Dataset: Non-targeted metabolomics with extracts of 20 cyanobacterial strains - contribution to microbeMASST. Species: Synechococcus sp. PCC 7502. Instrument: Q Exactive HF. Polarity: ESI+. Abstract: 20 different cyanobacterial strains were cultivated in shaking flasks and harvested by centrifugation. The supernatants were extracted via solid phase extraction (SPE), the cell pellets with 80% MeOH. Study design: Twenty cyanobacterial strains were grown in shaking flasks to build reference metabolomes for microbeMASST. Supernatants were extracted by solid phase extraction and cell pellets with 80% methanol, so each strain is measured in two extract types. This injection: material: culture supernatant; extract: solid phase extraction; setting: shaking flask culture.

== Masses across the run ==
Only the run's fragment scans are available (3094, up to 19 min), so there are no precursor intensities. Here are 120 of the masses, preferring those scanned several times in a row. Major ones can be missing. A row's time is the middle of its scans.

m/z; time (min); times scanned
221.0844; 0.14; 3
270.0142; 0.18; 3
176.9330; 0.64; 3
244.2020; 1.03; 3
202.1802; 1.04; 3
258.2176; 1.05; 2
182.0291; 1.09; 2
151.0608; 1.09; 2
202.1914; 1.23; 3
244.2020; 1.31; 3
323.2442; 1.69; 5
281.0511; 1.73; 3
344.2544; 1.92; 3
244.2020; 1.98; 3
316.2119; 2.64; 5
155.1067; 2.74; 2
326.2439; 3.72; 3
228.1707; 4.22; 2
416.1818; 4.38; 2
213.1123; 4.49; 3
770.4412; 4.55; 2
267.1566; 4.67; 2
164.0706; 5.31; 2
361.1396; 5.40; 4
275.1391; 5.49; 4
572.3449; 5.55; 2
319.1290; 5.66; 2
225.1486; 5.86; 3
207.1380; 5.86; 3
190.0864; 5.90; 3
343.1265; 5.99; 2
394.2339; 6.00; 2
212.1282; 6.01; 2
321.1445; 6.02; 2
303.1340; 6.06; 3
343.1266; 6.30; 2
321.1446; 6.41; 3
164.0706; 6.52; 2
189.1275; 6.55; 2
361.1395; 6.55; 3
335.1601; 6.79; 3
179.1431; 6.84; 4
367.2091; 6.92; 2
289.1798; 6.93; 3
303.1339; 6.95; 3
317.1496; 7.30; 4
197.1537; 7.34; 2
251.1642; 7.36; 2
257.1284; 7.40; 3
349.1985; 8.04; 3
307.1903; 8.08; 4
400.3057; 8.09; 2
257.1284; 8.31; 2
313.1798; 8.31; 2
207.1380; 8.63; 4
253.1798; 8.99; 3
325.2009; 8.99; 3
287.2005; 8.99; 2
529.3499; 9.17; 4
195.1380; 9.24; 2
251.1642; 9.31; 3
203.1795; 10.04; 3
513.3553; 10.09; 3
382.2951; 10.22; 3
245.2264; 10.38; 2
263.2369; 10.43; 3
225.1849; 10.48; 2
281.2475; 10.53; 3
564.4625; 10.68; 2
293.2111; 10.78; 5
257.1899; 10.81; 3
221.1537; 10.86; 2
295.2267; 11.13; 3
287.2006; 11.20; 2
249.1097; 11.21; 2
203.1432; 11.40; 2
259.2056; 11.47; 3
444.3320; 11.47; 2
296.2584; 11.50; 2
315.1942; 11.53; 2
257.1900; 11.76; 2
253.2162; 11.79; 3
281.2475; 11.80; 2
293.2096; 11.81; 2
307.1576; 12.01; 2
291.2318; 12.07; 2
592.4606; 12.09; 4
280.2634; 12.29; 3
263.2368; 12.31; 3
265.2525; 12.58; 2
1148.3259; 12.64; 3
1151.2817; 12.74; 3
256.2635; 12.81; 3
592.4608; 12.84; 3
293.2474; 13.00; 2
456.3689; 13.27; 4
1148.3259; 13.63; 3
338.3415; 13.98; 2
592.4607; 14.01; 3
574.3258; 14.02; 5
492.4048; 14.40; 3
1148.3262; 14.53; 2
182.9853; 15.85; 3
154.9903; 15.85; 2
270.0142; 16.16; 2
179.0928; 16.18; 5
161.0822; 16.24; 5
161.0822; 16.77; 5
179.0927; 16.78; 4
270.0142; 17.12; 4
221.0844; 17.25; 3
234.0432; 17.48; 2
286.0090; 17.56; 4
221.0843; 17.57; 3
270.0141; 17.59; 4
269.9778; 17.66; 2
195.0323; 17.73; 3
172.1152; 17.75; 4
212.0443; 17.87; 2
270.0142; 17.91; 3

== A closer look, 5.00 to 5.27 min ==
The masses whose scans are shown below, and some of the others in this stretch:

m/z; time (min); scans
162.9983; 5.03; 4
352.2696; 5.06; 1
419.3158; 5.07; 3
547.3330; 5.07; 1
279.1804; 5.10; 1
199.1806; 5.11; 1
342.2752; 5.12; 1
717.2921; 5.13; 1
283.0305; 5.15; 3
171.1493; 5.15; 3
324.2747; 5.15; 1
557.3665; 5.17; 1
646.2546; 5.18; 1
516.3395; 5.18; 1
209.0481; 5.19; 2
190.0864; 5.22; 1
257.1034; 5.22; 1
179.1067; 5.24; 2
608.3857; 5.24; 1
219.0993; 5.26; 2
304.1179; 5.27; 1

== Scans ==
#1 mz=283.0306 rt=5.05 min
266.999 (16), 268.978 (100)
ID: Reads as inorganic or metal-containing ion.

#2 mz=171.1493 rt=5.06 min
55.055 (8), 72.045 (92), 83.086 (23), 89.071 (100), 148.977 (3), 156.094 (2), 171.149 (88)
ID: C9H19N2O+; most likely C9H18N2O as [M+H]+. No structure assigned.
Fragment ions: m/z 171.149 C9H19N2O+ (precursor) | m/z 89.071 C3H9N2O+ (C6H10 lost) | m/z 83.086 C6H11+ (C3H8N2O lost) | m/z 72.045 C3H6NO+ (C6H13N lost) | m/z 55.055 C4H7+
Possible structures for C9H18N2O [M+H]+ (probability): 3-Cyclohexyl-1,1-dimethylurea, CN(C)C(=O)NC1CCCCC1 0.28 | something else 0.72

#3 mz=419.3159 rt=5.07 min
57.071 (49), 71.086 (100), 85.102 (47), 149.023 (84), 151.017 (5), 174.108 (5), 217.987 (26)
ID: Candidate ion formulas, none certain: C26H43O4+, score 0.87. If right, neutral C26H42O4, [M+H]+. Assuming C26H43O4+: peaks explained: 149.023 C8H5O3+, 85.102 C6H13+, 71.086 C5H11+, 57.071 C4H9+.

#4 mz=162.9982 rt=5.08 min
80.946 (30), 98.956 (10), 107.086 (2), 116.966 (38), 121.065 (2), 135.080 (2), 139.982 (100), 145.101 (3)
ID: Reads as inorganic or metal-containing ion.

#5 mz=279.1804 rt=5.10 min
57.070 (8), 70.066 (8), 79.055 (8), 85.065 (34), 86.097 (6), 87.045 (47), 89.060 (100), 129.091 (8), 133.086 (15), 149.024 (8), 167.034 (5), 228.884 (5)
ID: C13H27O6+; most likely C13H26O6 as [M+H]+. No structure assigned.
Fragment ions: m/z 133.086 C6H13O3+ | m/z 129.091 C7H13O2+ | m/z 89.060 C4H9O2+ | m/z 87.045 C4H7O2+ | m/z 85.065 C5H9O+ | m/z 79.055 C6H7+ | m/z 57.070 C4H9+
Possible structures for C13H26O6 [M+H]+ (probability): C=CCOCCOCCOCCOCCOCCO 0.17 | C=C(C)OCCOCCOCCOCCOCCO 0.03 | something else 0.80

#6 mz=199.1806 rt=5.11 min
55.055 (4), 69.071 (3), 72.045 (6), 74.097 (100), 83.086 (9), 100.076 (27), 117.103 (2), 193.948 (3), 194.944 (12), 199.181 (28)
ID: C11H23N2O+; most likely C11H22N2O as [M+H]+. No structure assigned.
Fragment ions: m/z 199.181 C11H23N2O+ (precursor) | m/z 100.076 C5H10NO+ (C6H13N lost) | m/z 83.086 C6H11+ | m/z 74.097 C4H12N+ | m/z 72.045 C3H6NO+
Possible structures for C11H22N2O [M+H]+ (probability): 3-cyclohexyl-1,1-diethylurea, CCN(CC)C(=O)NC1CCCCC1 0.20 | something else 0.80

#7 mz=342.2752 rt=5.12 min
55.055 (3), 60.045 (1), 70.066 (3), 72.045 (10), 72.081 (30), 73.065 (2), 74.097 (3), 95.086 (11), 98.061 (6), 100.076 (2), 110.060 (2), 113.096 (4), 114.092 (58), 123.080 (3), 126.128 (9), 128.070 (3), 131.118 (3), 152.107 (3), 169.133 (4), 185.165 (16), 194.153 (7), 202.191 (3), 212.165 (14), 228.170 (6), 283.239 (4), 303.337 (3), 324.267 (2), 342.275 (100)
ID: Best ion formula, uncertain: C18H36N3O3+.
Fragment ions: m/z 342.275 C18H36N3O3+ (precursor) | m/z 283.239 C16H31N2O2+ (C2H5NO lost) | m/z 212.165 C12H22NO2+ | m/z 202.191 C10H24N3O+ | m/z 185.165 C10H21N2O+ | m/z 169.133 C9H17N2O+ | m/z 152.107 C9H14NO+ | m/z 131.118 C6H15N2O+ | m/z 128.070 C6H10NO2+ | m/z 126.128 C8H16N+ | m/z 123.080 C8H11O+ | m/z 114.092 C6H12NO+ | m/z 113.096 C7H13O+ | m/z 98.061 C5H8NO+ | m/z 95.086 C7H11+ | m/z 74.097 C4H12N+ | m/z 72.081 C4H10N+ | m/z 72.045 C3H6NO+ | m/z 70.066 C4H8N+ | m/z 55.055 C4H7+

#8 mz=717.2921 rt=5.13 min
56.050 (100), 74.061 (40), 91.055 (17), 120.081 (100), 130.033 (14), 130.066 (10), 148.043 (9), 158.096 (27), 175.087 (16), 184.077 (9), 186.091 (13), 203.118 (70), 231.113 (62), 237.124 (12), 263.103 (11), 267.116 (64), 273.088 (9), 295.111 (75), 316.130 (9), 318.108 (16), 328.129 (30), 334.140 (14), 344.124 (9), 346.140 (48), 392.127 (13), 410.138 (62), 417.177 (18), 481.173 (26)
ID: By mass alone: 158.096 C11H12N+, 130.066 C9H8N+, 120.081 C8H10N+, 91.055 C7H7+, 74.061 C3H8NO+. Possible markers: 120.081 (phenylalanine immonium), 91.055 (benzyl or tropylium).

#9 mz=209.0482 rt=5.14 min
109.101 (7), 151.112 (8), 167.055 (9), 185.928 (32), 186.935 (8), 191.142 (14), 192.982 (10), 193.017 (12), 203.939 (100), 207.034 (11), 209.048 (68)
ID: Reads as inorganic or metal-containing ion.

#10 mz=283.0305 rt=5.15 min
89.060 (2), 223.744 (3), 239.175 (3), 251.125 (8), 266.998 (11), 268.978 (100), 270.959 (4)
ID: Reads as inorganic or metal-containing ion.

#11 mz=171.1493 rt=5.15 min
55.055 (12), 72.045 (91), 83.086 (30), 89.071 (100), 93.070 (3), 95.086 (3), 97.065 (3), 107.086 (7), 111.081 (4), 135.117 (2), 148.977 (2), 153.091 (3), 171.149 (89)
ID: C9H19N2O+; most likely C9H18N2O as [M+H]+. No structure assigned.
Fragment ions: m/z 171.149 C9H19N2O+ (precursor) | m/z 111.081 C7H11O+ (C2H8N2 lost) | m/z 107.086 C8H11+ | m/z 89.071 C3H9N2O+ (C6H10 lost) | m/z 83.086 C6H11+ (C3H8N2O lost) | m/z 72.045 C3H6NO+ (C6H13N lost) | m/z 55.055 C4H7+
Possible structures for C9H18N2O [M+H]+ (probability): 3-Cyclohexyl-1,1-dimethylurea, CN(C)C(=O)NC1CCCCC1 0.49 | something else 0.51

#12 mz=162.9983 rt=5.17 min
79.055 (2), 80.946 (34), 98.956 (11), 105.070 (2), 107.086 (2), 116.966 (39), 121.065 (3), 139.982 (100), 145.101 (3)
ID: Reads as inorganic or metal-containing ion.

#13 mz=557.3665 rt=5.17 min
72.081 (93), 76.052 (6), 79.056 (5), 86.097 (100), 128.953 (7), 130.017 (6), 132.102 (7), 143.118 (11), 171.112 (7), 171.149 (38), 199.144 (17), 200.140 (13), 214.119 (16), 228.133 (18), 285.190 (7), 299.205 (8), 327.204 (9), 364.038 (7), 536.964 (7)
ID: By mass alone: 171.149 C9H19N2O+, 143.118 C7H15N2O+, 86.097 C5H12N+, 72.081 C4H10N+. Possible markers: 86.097 (leucine or isoleucine immonium).

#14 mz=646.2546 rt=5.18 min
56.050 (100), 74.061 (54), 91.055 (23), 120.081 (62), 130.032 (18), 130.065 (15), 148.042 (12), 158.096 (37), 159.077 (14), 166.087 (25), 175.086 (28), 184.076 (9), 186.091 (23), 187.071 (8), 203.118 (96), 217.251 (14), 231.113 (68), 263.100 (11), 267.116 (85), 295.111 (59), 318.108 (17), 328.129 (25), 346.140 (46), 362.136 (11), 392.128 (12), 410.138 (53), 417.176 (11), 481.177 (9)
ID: C30H40N5O9S+; most likely C30H39N5O9S as [M+H]+. No structure assigned. Class: Carboxylic acids and derivatives.
Fragment ions: m/z 417.176 C24H25N4OS+ | m/z 410.138 C23H22O7+• | m/z 392.128 C18H22N3O5S+ | m/z 346.140 C9H24N5O7S+ | m/z 328.129 C9H22N5O6S+ | m/z 318.108 C7H20N5O7S+ | m/z 263.100 C8H15N4O6+ | m/z 231.113 C13H15N2O2+ | m/z 203.118 C12H15N2O+ | m/z 187.071 C7H11N2O4+ | m/z 186.091 C12H12NO+ | m/z 175.086 C10H11N2O+ | m/z 166.087 C9H12NO2+ | m/z 159.077 C6H11N2O3+ | m/z 158.096 C11H12N+ | m/z 148.042 C5H10NO2S+ | m/z 130.065 C9H8N+ | m/z 130.032 C5H8NOS+ | m/z 120.081 C8H10N+ | m/z 91.055 C7H7+ | m/z 74.061 C3H8NO+ | m/z 56.050 C3H6N+
Possible structures for C30H39N5O9S [M+H]+ (probability): CC(NC(=O)C(CC(=O)O)NC(=O)C(Cc1ccccc1)NC(=O)C(N)CCS(C)=O)C(=O)NC(Cc1ccccc1)C(=O)O (in silico) 0.13 | CC(N)C(=O)NC(CC(=O)O)C(=O)NC(Cc1ccccc1)C(=O)NC(CCS(C)=O)C(=O)NC(Cc1ccccc1)C(=O)O (in silico) 0.03 | something else 0.84

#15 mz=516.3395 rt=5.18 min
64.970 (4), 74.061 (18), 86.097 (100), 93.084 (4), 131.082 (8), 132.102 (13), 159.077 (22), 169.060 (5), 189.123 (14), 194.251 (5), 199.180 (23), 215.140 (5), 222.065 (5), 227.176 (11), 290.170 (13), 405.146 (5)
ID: Best ion formula, uncertain: C24H46N5O7+.
Fragment ions: m/z 227.176 C12H23N2O2+ | m/z 215.140 C10H19N2O3+ | m/z 199.180 C11H23N2O+ | m/z 189.123 C8H17N2O3+ | m/z 159.077 C6H11N2O3+ | m/z 132.102 C6H14NO2+ | m/z 131.082 C5H11N2O2+ | m/z 86.097 C5H12N+ | m/z 74.061 C3H8NO+

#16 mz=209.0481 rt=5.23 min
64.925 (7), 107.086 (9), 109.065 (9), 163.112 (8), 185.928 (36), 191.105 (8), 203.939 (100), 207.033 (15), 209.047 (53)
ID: Reads as inorganic or metal-containing ion.

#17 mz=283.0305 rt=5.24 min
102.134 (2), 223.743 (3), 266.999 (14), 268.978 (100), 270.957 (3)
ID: Reads as inorganic or metal-containing ion.

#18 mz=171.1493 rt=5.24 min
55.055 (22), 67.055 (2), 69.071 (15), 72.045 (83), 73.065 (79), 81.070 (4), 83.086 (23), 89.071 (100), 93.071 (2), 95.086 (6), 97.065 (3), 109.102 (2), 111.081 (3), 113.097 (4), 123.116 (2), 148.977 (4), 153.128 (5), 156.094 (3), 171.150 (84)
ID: Tentatively 3-Cyclohexyl-1,1-dimethylurea, CN(C)C(=O)NC1CCCCC1 or a related isomer (C9H18N2O, [M+H]+).
Fragment ions: m/z 171.150 C9H19N2O+ (precursor) | m/z 95.086 C7H11+ (C2H8N2O lost) | m/z 89.071 C3H9N2O+ (C6H10 lost) | m/z 83.086 C6H11+ (C3H8N2O lost) | m/z 81.070 C6H9+ (C3H10N2O lost) | m/z 73.065 C4H9O+ (C5H10N2 lost) | m/z 72.045 C3H6NO+ (C6H13N lost) | m/z 69.071 C5H9+ | m/z 55.055 C4H7+
Possible structures for C9H18N2O [M+H]+ (probability): 3-Cyclohexyl-1,1-dimethylurea, CN(C)C(=O)NC1CCCCC1 0.31 | something else 0.69

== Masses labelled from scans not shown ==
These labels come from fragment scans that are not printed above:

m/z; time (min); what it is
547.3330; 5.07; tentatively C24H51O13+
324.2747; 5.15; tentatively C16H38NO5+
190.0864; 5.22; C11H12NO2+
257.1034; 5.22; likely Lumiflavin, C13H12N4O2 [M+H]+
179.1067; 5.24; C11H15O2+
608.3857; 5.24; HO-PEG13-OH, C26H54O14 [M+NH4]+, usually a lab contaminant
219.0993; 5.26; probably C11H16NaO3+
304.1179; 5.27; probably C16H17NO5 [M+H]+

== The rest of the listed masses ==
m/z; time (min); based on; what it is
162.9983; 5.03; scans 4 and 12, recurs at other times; probably an inorganic or metal-containing ion (perhaps background, or a peak's tail)
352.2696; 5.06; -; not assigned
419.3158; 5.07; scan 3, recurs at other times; not assigned (perhaps background, or a peak's tail)
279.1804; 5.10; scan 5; probably C13H26O6 [M+H]+
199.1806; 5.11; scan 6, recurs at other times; probably C11H22N2O [M+H]+ (perhaps background, or a peak's tail)
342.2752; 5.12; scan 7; tentatively C18H36N3O3+
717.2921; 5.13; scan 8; not assigned
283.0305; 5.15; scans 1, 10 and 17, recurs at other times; probably an inorganic or metal-containing ion (perhaps background, or a peak's tail)
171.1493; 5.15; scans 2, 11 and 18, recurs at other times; tentatively 3-Cyclohexyl-1,1-dimethylurea or an isomer, C9H18N2O [M+H]+ (perhaps background, or a peak's tail)
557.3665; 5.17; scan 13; not assigned
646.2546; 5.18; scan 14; probably C30H39N5O9S [M+H]+
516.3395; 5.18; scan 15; tentatively C24H46N5O7+
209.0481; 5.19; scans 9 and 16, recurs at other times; probably an inorganic or metal-containing ion (perhaps background, or a peak's tail)